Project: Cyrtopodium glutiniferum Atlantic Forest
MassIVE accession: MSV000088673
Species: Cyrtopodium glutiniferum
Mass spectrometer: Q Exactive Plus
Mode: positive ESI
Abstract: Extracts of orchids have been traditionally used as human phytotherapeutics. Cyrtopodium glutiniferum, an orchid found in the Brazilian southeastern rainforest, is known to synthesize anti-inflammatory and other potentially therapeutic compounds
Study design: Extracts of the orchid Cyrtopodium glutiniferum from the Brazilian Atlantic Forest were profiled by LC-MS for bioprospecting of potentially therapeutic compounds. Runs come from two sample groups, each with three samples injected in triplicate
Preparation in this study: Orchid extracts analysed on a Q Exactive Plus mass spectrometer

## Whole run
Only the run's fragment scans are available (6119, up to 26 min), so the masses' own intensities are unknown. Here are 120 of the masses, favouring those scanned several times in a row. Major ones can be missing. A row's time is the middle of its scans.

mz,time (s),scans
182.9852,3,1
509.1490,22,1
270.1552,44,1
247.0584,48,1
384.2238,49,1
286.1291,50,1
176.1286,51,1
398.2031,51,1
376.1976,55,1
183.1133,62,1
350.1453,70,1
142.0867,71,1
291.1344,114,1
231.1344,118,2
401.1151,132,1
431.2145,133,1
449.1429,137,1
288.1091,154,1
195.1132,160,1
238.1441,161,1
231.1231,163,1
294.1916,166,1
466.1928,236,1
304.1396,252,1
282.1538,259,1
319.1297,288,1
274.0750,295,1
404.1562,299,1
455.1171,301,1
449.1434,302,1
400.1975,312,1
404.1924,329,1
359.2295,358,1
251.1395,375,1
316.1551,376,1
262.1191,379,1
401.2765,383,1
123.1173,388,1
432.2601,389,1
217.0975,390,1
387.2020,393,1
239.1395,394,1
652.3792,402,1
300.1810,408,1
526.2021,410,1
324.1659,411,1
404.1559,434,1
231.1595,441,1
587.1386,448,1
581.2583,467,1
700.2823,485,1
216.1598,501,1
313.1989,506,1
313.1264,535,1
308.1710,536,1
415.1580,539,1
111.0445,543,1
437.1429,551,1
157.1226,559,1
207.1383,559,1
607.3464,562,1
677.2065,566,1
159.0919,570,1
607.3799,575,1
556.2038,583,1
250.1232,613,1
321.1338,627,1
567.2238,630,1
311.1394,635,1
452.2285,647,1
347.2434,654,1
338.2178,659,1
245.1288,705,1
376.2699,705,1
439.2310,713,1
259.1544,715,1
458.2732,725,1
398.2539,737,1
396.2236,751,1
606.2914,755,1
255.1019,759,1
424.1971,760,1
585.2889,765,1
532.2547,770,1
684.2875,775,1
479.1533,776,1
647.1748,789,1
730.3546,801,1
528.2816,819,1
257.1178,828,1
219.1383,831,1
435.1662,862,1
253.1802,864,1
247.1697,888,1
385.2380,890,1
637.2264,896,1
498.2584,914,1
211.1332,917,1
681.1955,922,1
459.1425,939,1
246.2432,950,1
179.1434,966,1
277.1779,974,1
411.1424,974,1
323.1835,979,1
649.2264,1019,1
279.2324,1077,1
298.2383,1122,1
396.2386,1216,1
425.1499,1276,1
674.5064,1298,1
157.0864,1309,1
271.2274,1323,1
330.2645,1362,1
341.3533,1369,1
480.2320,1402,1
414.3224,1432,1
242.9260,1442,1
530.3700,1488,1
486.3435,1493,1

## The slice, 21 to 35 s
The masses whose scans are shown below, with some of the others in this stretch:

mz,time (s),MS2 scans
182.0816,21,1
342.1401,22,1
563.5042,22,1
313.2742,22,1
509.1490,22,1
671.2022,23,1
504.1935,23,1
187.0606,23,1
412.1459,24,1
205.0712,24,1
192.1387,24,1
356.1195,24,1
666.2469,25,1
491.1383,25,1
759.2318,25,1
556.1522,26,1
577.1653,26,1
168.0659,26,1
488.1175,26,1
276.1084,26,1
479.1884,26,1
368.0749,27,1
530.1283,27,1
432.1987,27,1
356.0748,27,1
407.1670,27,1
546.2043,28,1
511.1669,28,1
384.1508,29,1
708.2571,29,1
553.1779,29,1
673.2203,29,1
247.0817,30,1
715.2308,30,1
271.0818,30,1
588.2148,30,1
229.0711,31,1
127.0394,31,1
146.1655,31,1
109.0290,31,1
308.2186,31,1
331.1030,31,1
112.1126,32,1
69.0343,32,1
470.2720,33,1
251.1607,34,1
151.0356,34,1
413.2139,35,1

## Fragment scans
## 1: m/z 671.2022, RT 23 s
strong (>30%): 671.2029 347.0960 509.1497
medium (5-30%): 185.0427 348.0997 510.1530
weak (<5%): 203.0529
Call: The ion is C24H40NaO20+.
Peak assignments: 185.0427 C6H10NaO5+; 347.0960 C12H20NaO10+; 509.1497 C18H30NaO15+; 671.2029 C24H40NaO20+ (precursor)

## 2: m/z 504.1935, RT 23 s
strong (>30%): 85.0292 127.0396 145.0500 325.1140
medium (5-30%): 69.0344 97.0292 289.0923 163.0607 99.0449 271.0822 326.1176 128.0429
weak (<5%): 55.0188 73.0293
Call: Ion C18H34NO15+, likely [M+NH4]+ of C18H30O15; structure open. Likely class: Organooxygen compounds.
Peak assignments: 55.0188 C3H3O+; 69.0344 C4H5O+; 73.0293 C3H5O2+; 85.0292 C4H5O2+; 97.0292 C5H5O2+; 99.0449 C5H7O2+; 127.0396 C6H7O3+; 145.0500 C6H9O4+; 163.0607 C6H11O5+; 271.0822 C12H15O7+; 325.1140 C12H21O10+

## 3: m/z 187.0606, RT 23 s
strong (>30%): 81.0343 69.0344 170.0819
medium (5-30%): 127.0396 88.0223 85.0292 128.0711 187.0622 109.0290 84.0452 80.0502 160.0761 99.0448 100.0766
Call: The ion is C8H11O5+.
Structure candidates for C8H12O6 [M+H-H2O]+, most likely first: CC(=O)OC1C(O)C2COC(O2)C1O: 13%; CC(=O)OC1C2OCC(O2)C(O)C1O: 12%; not listed: 75%
Peak assignments: 69.0344 C4H5O+; 81.0343 C5H5O+; 85.0292 C4H5O2+; 99.0448 C5H7O2+ (C3H4O3 lost); 109.0290 C6H5O2+ (C2H6O3 lost); 127.0396 C6H7O3+ (C2H4O2 lost); 187.0622 C8H11O5+ (precursor)

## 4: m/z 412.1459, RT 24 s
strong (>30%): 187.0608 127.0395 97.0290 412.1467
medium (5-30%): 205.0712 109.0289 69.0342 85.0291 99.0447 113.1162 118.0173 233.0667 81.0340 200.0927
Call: Ion C15H26NO12+, likely [M+NH4]+ of C15H22O12; structure open.
Peak assignments: 69.0342 C4H5O+; 81.0340 C5H5O+; 85.0291 C4H5O2+; 97.0290 C5H5O2+; 99.0447 C5H7O2+; 109.0289 C6H5O2+; 127.0395 C6H7O3+; 187.0608 C8H11O5+; 200.0927 C9H14NO4+; 205.0712 C8H13O6+; 233.0667 C9H13O7+; 412.1467 C15H26NO12+ (precursor)

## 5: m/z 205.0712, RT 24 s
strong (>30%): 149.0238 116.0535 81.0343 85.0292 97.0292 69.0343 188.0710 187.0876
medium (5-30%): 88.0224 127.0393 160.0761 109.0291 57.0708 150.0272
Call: The ion is C8H13O6+.

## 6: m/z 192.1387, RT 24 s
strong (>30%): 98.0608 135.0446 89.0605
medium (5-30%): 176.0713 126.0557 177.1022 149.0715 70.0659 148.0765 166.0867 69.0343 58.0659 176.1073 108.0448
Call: Ion C12H18NO+, likely [M+H]+ of C12H17NO; structure open. Some main peaks are unassigned, so the spectrum may be mixed.

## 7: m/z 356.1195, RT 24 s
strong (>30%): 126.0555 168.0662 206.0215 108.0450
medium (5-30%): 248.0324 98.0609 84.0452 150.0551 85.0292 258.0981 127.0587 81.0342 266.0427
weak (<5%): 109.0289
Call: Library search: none. No confident formula. Low-mass fragments fit 126.0555 C6H8NO2+, 108.0450 C6H6NO+, 98.0609 C5H8NO+, 85.0292 C4H5O2+, 84.0452 C4H6NO+, 81.0342 C5H5O+.

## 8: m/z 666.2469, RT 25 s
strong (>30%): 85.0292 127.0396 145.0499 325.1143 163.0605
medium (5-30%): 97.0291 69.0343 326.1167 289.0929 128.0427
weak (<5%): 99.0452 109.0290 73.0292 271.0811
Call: The ion is C24H44NO20+.
Peak assignments: 69.0343 C4H5O+; 85.0292 C4H5O2+; 97.0291 C5H5O2+; 99.0452 C5H7O2+; 127.0396 C6H7O3+; 145.0499 C6H9O4+; 163.0605 C6H11O5+; 289.0929 C12H17O8+; 325.1143 C12H21O10+

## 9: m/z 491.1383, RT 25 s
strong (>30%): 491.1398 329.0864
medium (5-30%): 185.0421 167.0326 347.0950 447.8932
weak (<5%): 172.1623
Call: Ion C18H28NaO14+, likely [M+Na]+ of C18H28O14; structure open. This ion alone may not settle the call.
Peak assignments: 167.0326 C6H8NaO4+; 329.0864 C12H18NaO9+; 491.1398 C18H28NaO14+ (precursor)

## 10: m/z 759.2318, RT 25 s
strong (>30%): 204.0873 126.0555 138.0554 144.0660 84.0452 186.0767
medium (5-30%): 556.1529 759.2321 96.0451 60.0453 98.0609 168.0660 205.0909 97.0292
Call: Ion C28H43N2O22+, likely [M+H-H2O]+ of C28H44N2O23; structure open.
Structure candidates, most likely first: beta-GlcpA-(1->3)-GlcpNAc-(1->4)-GlcpA-(1->3)-GlcpNAc, CC(=O)NC1C(O)OC(CO)C(O)C1OC1OC(C(=O)O)C(OC2OC(CO)C(O)C(OC3OC(C(=O)O)C(O)C(O)C3O)C2NC(C)=O)C(O)C1O as [M+H-H2O]+: 7%; CC(=O)NC1C(O)OC(CO)C(O)C1OC1OC(C(=O)O)C(OC2OC(CO)C(O)C(OC3OC(C(=O)O)=CC(O)C3O)C2NC(C)=O)C(O)C1O as [M+H]+: 7%; not listed: 86%
Peak assignments: 60.0453 C2H6NO+; 84.0452 C4H6NO+; 96.0451 C5H6NO+; 97.0292 C5H5O2+; 98.0609 C5H8NO+; 126.0555 C6H8NO2+; 138.0554 C7H8NO2+; 144.0660 C6H10NO3+; 168.0660 C8H10NO3+; 186.0767 C8H12NO4+; 204.0873 C8H14NO5+; 556.1529 C20H30NO17+; 759.2321 C28H43N2O22+ (precursor)

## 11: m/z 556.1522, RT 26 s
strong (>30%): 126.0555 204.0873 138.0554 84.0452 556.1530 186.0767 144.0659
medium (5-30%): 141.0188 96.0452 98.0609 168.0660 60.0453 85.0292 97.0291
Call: The ion is C20H30NO17+. Likely class: Organooxygen compounds.
Peak assignments: 60.0453 C2H6NO+; 84.0452 C4H6NO+; 85.0292 C4H5O2+; 96.0452 C5H6NO+; 97.0291 C5H5O2+; 98.0609 C5H8NO+; 126.0555 C6H8NO2+; 138.0554 C7H8NO2+; 141.0188 C6H5O4+; 144.0659 C6H10NO3+; 168.0660 C8H10NO3+; 186.0767 C8H12NO4+; 204.0873 C8H14NO5+; 556.1530 C20H30NO17+ (precursor)

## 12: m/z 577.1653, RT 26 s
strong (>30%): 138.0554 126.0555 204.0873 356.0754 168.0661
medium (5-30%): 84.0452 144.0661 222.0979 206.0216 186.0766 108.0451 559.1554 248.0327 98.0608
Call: Tentatively CC(=O)NC1C(O)OC(CO)C(OC2OC(COP(=O)(O)O)C(O)C(OC(C)C(=O)O)C2NC(C)=O)C1O or a related isomer (C19H33N2O16P, [M+H]+).
Structure candidates for C19H33N2O16P [M+H]+, most likely first: CC(=O)NC1C(O)OC(CO)C(OC2OC(COP(=O)(O)O)C(O)C(OC(C)C(=O)O)C2NC(C)=O)C1O: 18%; not listed: 82%
Peak assignments: 84.0452 C4H6NO+; 98.0608 C5H8NO+; 108.0451 C6H6NO+; 126.0555 C6H8NO2+; 138.0554 C7H8NO2+; 144.0661 C6H10NO3+; 168.0661 C8H10NO3+; 186.0766 C8H12NO4+; 204.0873 C8H14NO5+; 206.0216 C6H9NO5P+; 222.0979 C8H16NO6+; 248.0327 C8H11NO6P+; 356.0754 C11H19NO10P+; 559.1554 C19H32N2O15P+ (H2O lost)

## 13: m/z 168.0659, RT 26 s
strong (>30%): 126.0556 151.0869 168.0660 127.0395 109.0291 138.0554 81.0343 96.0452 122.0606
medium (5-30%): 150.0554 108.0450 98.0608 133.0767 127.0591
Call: The ion is C8H10NO3+.
Peak assignments: 81.0343 C5H5O+ (C3H5NO2 lost); 96.0452 C5H6NO+ (C3H4O2 lost); 98.0608 C5H8NO+ (C3H2O2 lost); 108.0450 C6H6NO+ (C2H4O2 lost); 109.0291 C6H5O2+ (C2H5NO lost); 122.0606 C7H8NO+ (CH2O2 lost); 126.0556 C6H8NO2+ (C2H2O lost); 127.0395 C6H7O3+ (C2H3N lost); 138.0554 C7H8NO2+ (CH2O lost); 150.0554 C8H8NO2+ (H2O lost); 168.0660 C8H10NO3+ (precursor)

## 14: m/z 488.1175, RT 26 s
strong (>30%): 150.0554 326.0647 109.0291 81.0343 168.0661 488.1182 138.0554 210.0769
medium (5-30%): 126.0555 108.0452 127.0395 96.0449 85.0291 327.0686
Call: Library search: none. Candidate ion formulas, none certain: C27H22NO6S+, score 0.45. Neutral losses: C6H10O5 to 326.0647. Low-mass fragments fit 168.0661 C8H10NO3+, 150.0554 C8H8NO2+, 138.0554 C7H8NO2+, 127.0395 C6H7O3+, 126.0555 C6H8NO2+, 109.0291 C6H5O2+, 108.0452 C6H6NO+, 96.0449 C5H6NO+, 85.0291 C4H5O2+, 81.0343 C5H5O+.

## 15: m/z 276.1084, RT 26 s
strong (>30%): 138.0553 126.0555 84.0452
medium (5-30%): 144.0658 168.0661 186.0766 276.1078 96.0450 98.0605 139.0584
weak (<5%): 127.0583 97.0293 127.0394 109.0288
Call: The ion is C11H18NO7+. Likely class: Organooxygen compounds.
Peak assignments: 84.0452 C4H6NO+; 96.0450 C5H6NO+; 98.0605 C5H8NO+; 126.0555 C6H8NO2+; 138.0553 C7H8NO2+; 144.0658 C6H10NO3+; 168.0661 C8H10NO3+; 186.0766 C8H12NO4+ (C3H6O3 lost); 276.1078 C11H18NO7+ (precursor)

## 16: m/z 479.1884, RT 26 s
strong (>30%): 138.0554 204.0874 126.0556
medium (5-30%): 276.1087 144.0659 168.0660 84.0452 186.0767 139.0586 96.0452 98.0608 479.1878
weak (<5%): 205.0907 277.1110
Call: Likely (NAG)(NAM)-None, CC(=O)NC1C(OC2C(CO)OC(O)C(NC(C)=O)C2OC(C)C(=O)O)OC(CO)C(O)C1O or a close isomer (C19H32N2O13, [M+H-H2O]+).
Structure candidates, most likely first: (NAG)(NAM)-None, CC(=O)NC1C(OC2C(CO)OC(O)C(NC(C)=O)C2OC(C)C(=O)O)OC(CO)C(O)C1O as [M+H-H2O]+: 24%; (NAG)(anNAM)-None, CC(=O)NC1C(OC2C3COC(O3)C(NC(C)=O)C2OC(C)C(=O)O)OC(CO)C(O)C1O as [M+H]+: 7%; beta-MurNAc-(1->4)-GlcpNAc, CC(=O)NC1C(O)OC(CO)C(OC2OC(CO)C(O)C(OC(C)C(=O)O)C2NC(C)=O)C1O as [M+H-H2O]+: 7%; CC(=O)NC1C(OC(=O)C(C)OC2C(O)C(CO)OC(O)C2NC(C)=O)OC(CO)C(O)C1O as [M+H-H2O]+: 3%; not listed: 59%
Peak assignments: 84.0452 C4H6NO+; 96.0452 C5H6NO+; 98.0608 C5H8NO+; 126.0556 C6H8NO2+; 138.0554 C7H8NO2+; 144.0659 C6H10NO3+; 168.0660 C8H10NO3+; 186.0767 C8H12NO4+; 204.0874 C8H14NO5+; 276.1087 C11H18NO7+; 479.1878 C19H31N2O12+ (precursor)

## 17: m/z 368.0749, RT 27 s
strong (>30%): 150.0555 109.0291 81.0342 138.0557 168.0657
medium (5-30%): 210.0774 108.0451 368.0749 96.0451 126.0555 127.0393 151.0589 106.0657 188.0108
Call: Tentative composition C14H19KNO8+.
Structure candidates for C14H19NO8 [M+K]+, most likely first: CC(=O)OCC1OC2OC(C)=NC2C(OC(C)=O)C1OC(C)=O: 31%; CC(=O)NC1=COC(COC(C)=O)C(OC(C)=O)C1OC(C)=O: 10%; CC(=O)OCC(OC(C)=O)C1OC2OC(C)=NC2C1OC(C)=O: 3%; not listed: 56%
Peak assignments: 81.0342 C5H5O+; 96.0451 C5H6NO+; 106.0657 C7H8N+; 108.0451 C6H6NO+; 109.0291 C6H5O2+; 126.0555 C6H8NO2+; 127.0393 C6H7O3+; 138.0557 C7H8NO2+; 150.0555 C8H8NO2+; 168.0657 C8H10NO3+; 210.0774 C10H12NO4+; 368.0749 C14H19KNO8+ (precursor)

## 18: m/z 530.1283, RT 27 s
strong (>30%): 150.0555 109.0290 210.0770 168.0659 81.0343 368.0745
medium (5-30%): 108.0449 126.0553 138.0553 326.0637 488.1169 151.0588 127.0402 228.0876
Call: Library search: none. No confident formula. Low-mass fragments fit 150.0555 C8H8NO2+, 138.0553 C7H8NO2+, 127.0402 C6H7O3+, 126.0553 C6H8NO2+, 109.0290 C6H5O2+, 108.0449 C6H6NO+, 81.0343 C5H5O+.

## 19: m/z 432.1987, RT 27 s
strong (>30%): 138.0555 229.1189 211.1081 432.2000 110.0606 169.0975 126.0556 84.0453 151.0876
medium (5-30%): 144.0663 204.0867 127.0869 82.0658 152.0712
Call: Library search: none. No confident formula. Neutral losses: C8H13NO5 to 229.1189. Low-mass fragments fit 152.0712 C8H10NO2+, 151.0876 C8H11N2O+, 144.0663 C6H10NO3+, 138.0555 C7H8NO2+, 127.0869 C6H11N2O+, 126.0556 C6H8NO2+, 110.0606 C6H8NO+, 84.0453 C4H6NO+, 82.0658 C5H8N+.

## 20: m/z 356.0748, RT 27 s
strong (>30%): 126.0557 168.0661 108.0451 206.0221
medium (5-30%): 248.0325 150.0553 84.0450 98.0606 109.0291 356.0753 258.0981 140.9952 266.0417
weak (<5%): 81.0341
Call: The ion is C11H19NO10P+. Likely class: Organooxygen compounds.
Peak assignments: 81.0341 C5H5O+; 84.0450 C4H6NO+; 98.0606 C5H8NO+; 108.0451 C6H6NO+; 109.0291 C6H5O2+; 126.0557 C6H8NO2+; 140.9952 C2H6O5P+; 150.0553 C8H8NO2+; 168.0661 C8H10NO3+; 206.0221 C6H9NO5P+; 248.0325 C8H11NO6P+; 258.0981 C11H16NO6+ (H3PO4 lost); 356.0753 C11H19NO10P+ (precursor)

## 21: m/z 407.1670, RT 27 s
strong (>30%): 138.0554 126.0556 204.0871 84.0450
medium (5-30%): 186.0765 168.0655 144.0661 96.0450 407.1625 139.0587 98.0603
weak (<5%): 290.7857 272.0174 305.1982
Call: The ion is C16H27N2O10+. Likely class: Organooxygen compounds.
Peak assignments: 84.0450 C4H6NO+; 96.0450 C5H6NO+; 98.0603 C5H8NO+; 126.0556 C6H8NO2+; 138.0554 C7H8NO2+; 144.0661 C6H10NO3+; 168.0655 C8H10NO3+; 186.0765 C8H12NO4+; 204.0871 C8H14NO5+

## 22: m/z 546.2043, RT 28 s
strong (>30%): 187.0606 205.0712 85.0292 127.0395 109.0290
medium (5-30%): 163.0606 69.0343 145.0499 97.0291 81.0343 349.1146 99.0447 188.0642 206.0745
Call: Ion C20H36NO16+, likely [M+NH4]+ of C20H32O16; structure open.
Peak assignments: 69.0343 C4H5O+; 81.0343 C5H5O+; 85.0292 C4H5O2+; 97.0291 C5H5O2+; 99.0447 C5H7O2+; 109.0290 C6H5O2+; 127.0395 C6H7O3+; 145.0499 C6H9O4+; 163.0606 C6H11O5+; 187.0606 C8H11O5+; 205.0712 C8H13O6+; 349.1146 C14H21O10+

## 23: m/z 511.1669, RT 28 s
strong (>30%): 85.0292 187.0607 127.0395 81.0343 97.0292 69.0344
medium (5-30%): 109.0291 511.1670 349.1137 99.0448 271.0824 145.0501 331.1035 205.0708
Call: Appears at about the same time as scan 22, and together they fit one molecule, C20H32O16, as [M+NH4]+ there and [M+H-H2O]+ here. That would make the ion C20H31O15+.
Peak assignments: 69.0344 C4H5O+; 81.0343 C5H5O+; 85.0292 C4H5O2+; 97.0292 C5H5O2+; 99.0448 C5H7O2+; 109.0291 C6H5O2+; 127.0395 C6H7O3+; 145.0501 C6H9O4+; 187.0607 C8H11O5+; 271.0824 C12H15O7+; 331.1035 C14H19O9+; 511.1670 C20H31O15+ (precursor)

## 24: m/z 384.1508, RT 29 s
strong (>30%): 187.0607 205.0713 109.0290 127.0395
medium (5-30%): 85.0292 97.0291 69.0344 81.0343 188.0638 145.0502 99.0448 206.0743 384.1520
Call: Ion C14H26NO11+, likely [M+NH4]+ of C14H22O11; structure open.
Peak assignments: 69.0344 C4H5O+; 81.0343 C5H5O+; 85.0292 C4H5O2+; 97.0291 C5H5O2+; 99.0448 C5H7O2+; 109.0290 C6H5O2+; 127.0395 C6H7O3+; 145.0502 C6H9O4+; 187.0607 C8H11O5+; 205.0713 C8H13O6+; 384.1520 C14H26NO11+ (precursor)

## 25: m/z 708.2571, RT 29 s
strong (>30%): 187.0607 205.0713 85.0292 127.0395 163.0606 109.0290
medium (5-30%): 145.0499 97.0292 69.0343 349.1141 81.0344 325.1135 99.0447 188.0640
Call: Ion C26H46NO21+, likely [M+NH4]+ of C26H42O21; structure open. Likely class: Organooxygen compounds.
Peak assignments: 69.0343 C4H5O+; 81.0344 C5H5O+; 85.0292 C4H5O2+; 97.0292 C5H5O2+; 99.0447 C5H7O2+; 109.0290 C6H5O2+; 127.0395 C6H7O3+; 145.0499 C6H9O4+; 163.0606 C6H11O5+; 187.0607 C8H11O5+; 205.0713 C8H13O6+; 349.1141 C14H21O10+

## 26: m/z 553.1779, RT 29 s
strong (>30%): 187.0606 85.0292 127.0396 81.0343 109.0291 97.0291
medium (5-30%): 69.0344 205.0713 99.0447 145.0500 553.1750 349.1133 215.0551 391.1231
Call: The ion is C22H33O16+.
Peak assignments: 69.0344 C4H5O+; 81.0343 C5H5O+; 85.0292 C4H5O2+; 97.0291 C5H5O2+; 99.0447 C5H7O2+; 109.0291 C6H5O2+; 127.0396 C6H7O3+; 145.0500 C6H9O4+; 187.0606 C8H11O5+; 205.0713 C8H13O6+; 553.1750 C22H33O16+ (precursor)

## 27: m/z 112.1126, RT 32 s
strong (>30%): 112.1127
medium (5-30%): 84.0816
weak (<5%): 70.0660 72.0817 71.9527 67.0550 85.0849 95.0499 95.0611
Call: The ion is C7H14N+. May be an in-source fragment.
Peak assignments: 67.0550 C5H7+ (C2H7N lost); 70.0660 C4H8N+ (C3H6 lost); 72.0817 C4H10N+ (C3H4 lost); 84.0816 C5H10N+ (C2H4 lost); 112.1127 C7H14N+ (precursor)

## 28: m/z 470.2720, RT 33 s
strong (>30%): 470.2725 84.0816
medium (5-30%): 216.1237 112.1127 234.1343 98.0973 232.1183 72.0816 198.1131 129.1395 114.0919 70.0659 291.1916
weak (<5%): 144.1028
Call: Ion C19H40N3O10+, likely [M+H]+ of C19H39N3O10; structure open. Likely class: Organooxygen compounds.
Structure candidates for C19H39N3O10 [M+H]+, most likely first: O=C(CNCCCCNCCCNCC(=O)C(O)C(O)C(O)CO)C(O)C(O)C(O)CO: 11%; NCCCNCCCCNCC(=O)C(O)C(OC1OC(CO)C(O)C(O)C1O)C(O)CO (in silico): 3%; not listed: 86%
Peak assignments: 70.0659 C4H8N+; 72.0816 C4H10N+; 84.0816 C5H10N+; 98.0973 C6H12N+; 112.1127 C7H14N+; 114.0919 C6H12NO+; 129.1395 C7H17N2+; 144.1028 C7H14NO2+; 198.1131 C10H16NO3+; 216.1237 C10H18NO4+; 232.1183 C10H18NO5+; 234.1343 C10H20NO5+; 470.2725 C19H40N3O10+ (precursor)

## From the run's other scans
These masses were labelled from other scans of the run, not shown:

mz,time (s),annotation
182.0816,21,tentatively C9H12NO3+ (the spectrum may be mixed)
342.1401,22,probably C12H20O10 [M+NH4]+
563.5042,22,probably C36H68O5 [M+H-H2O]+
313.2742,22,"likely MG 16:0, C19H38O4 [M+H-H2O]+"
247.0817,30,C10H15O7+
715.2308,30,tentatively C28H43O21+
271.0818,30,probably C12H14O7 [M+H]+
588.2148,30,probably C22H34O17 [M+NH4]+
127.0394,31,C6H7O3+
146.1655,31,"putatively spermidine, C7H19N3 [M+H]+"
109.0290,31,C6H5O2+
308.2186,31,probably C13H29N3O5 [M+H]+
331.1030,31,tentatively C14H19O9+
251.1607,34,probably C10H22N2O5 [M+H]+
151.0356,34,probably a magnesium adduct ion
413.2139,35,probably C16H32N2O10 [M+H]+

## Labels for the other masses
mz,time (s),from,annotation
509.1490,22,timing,probably [M+Na]+ of the molecule that gives 504.1935 (C18H30O15)
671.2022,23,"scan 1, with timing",probably [2M+Na]+ of the molecule that gives 342.1401 (C12H20O10)
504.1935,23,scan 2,probably C18H30O15 [M+NH4]+
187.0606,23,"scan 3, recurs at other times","C8H11O5+ (perhaps background, or a peak's tail)"
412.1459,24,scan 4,probably C15H22O12 [M+NH4]+
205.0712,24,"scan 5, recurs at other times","probably C8H13O6+ (perhaps background, or a peak's tail)"
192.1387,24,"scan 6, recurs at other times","probably C12H17NO [M+H]+ (the spectrum may be mixed) (perhaps background, or a peak's tail)"
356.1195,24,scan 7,unknown
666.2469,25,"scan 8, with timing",probably [2M+NH4]+ of the molecule that gives 342.1401 (C12H20O10)
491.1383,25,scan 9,probably C18H28O14 [M+Na]+
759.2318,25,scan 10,probably C28H44N2O23 [M+H-H2O]+
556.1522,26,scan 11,C20H30NO17+
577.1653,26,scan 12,"tentatively CC(=O)NC1C(O)OC(CO)C(OC2OC(COP(=O)(O)O)C(O)C(OC(C)C(=O)O)C2NC(C)=O)C1O or an isomer, C19H33N2O16P [M+H]+"
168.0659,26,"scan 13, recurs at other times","C8H10NO3+ (perhaps background, or a peak's tail)"
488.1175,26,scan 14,unknown
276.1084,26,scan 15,C11H18NO7+
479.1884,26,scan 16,"likely (NAG)(NAM)-None or an isomer, C19H32N2O13 [M+H-H2O]+"
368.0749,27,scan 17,tentatively C14H19KNO8+
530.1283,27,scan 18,unknown
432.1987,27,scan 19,unknown
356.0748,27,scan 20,C11H19NO10P+
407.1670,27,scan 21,C16H27N2O10+
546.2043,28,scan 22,probably C20H32O16 [M+NH4]+
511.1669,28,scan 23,C20H31O15+
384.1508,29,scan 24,probably C14H22O11 [M+NH4]+
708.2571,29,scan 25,probably C26H42O21 [M+NH4]+
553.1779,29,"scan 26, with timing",probably [M+H-H2O]+ of the molecule that gives 588.2148 (C22H34O17)
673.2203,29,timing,probably [M+H-H2O]+ of the molecule that gives 708.2571 (C26H42O21)
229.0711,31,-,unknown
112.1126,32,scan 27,C7H14N+
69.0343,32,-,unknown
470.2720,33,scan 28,probably C19H39N3O10 [M+H]+

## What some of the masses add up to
- At 22 s, 3 masses probably come from one molecule, C12H20O10: 342.1401 [M+NH4]+, 671.2022 [2M+Na]+ and 666.2469 [2M+NH4]+.
- At 23 s, 2 masses probably come from one molecule, C18H30O15: 504.1935 [M+NH4]+ and 509.1490 [M+Na]+.
- At 29 s, 2 masses probably come from one molecule, C26H42O21: 708.2571 [M+NH4]+ and 673.2203 [M+H-H2O]+.
- At 30 s, 2 masses probably come from one molecule, C22H34O17: 588.2148 [M+NH4]+ and 553.1779 [M+H-H2O]+.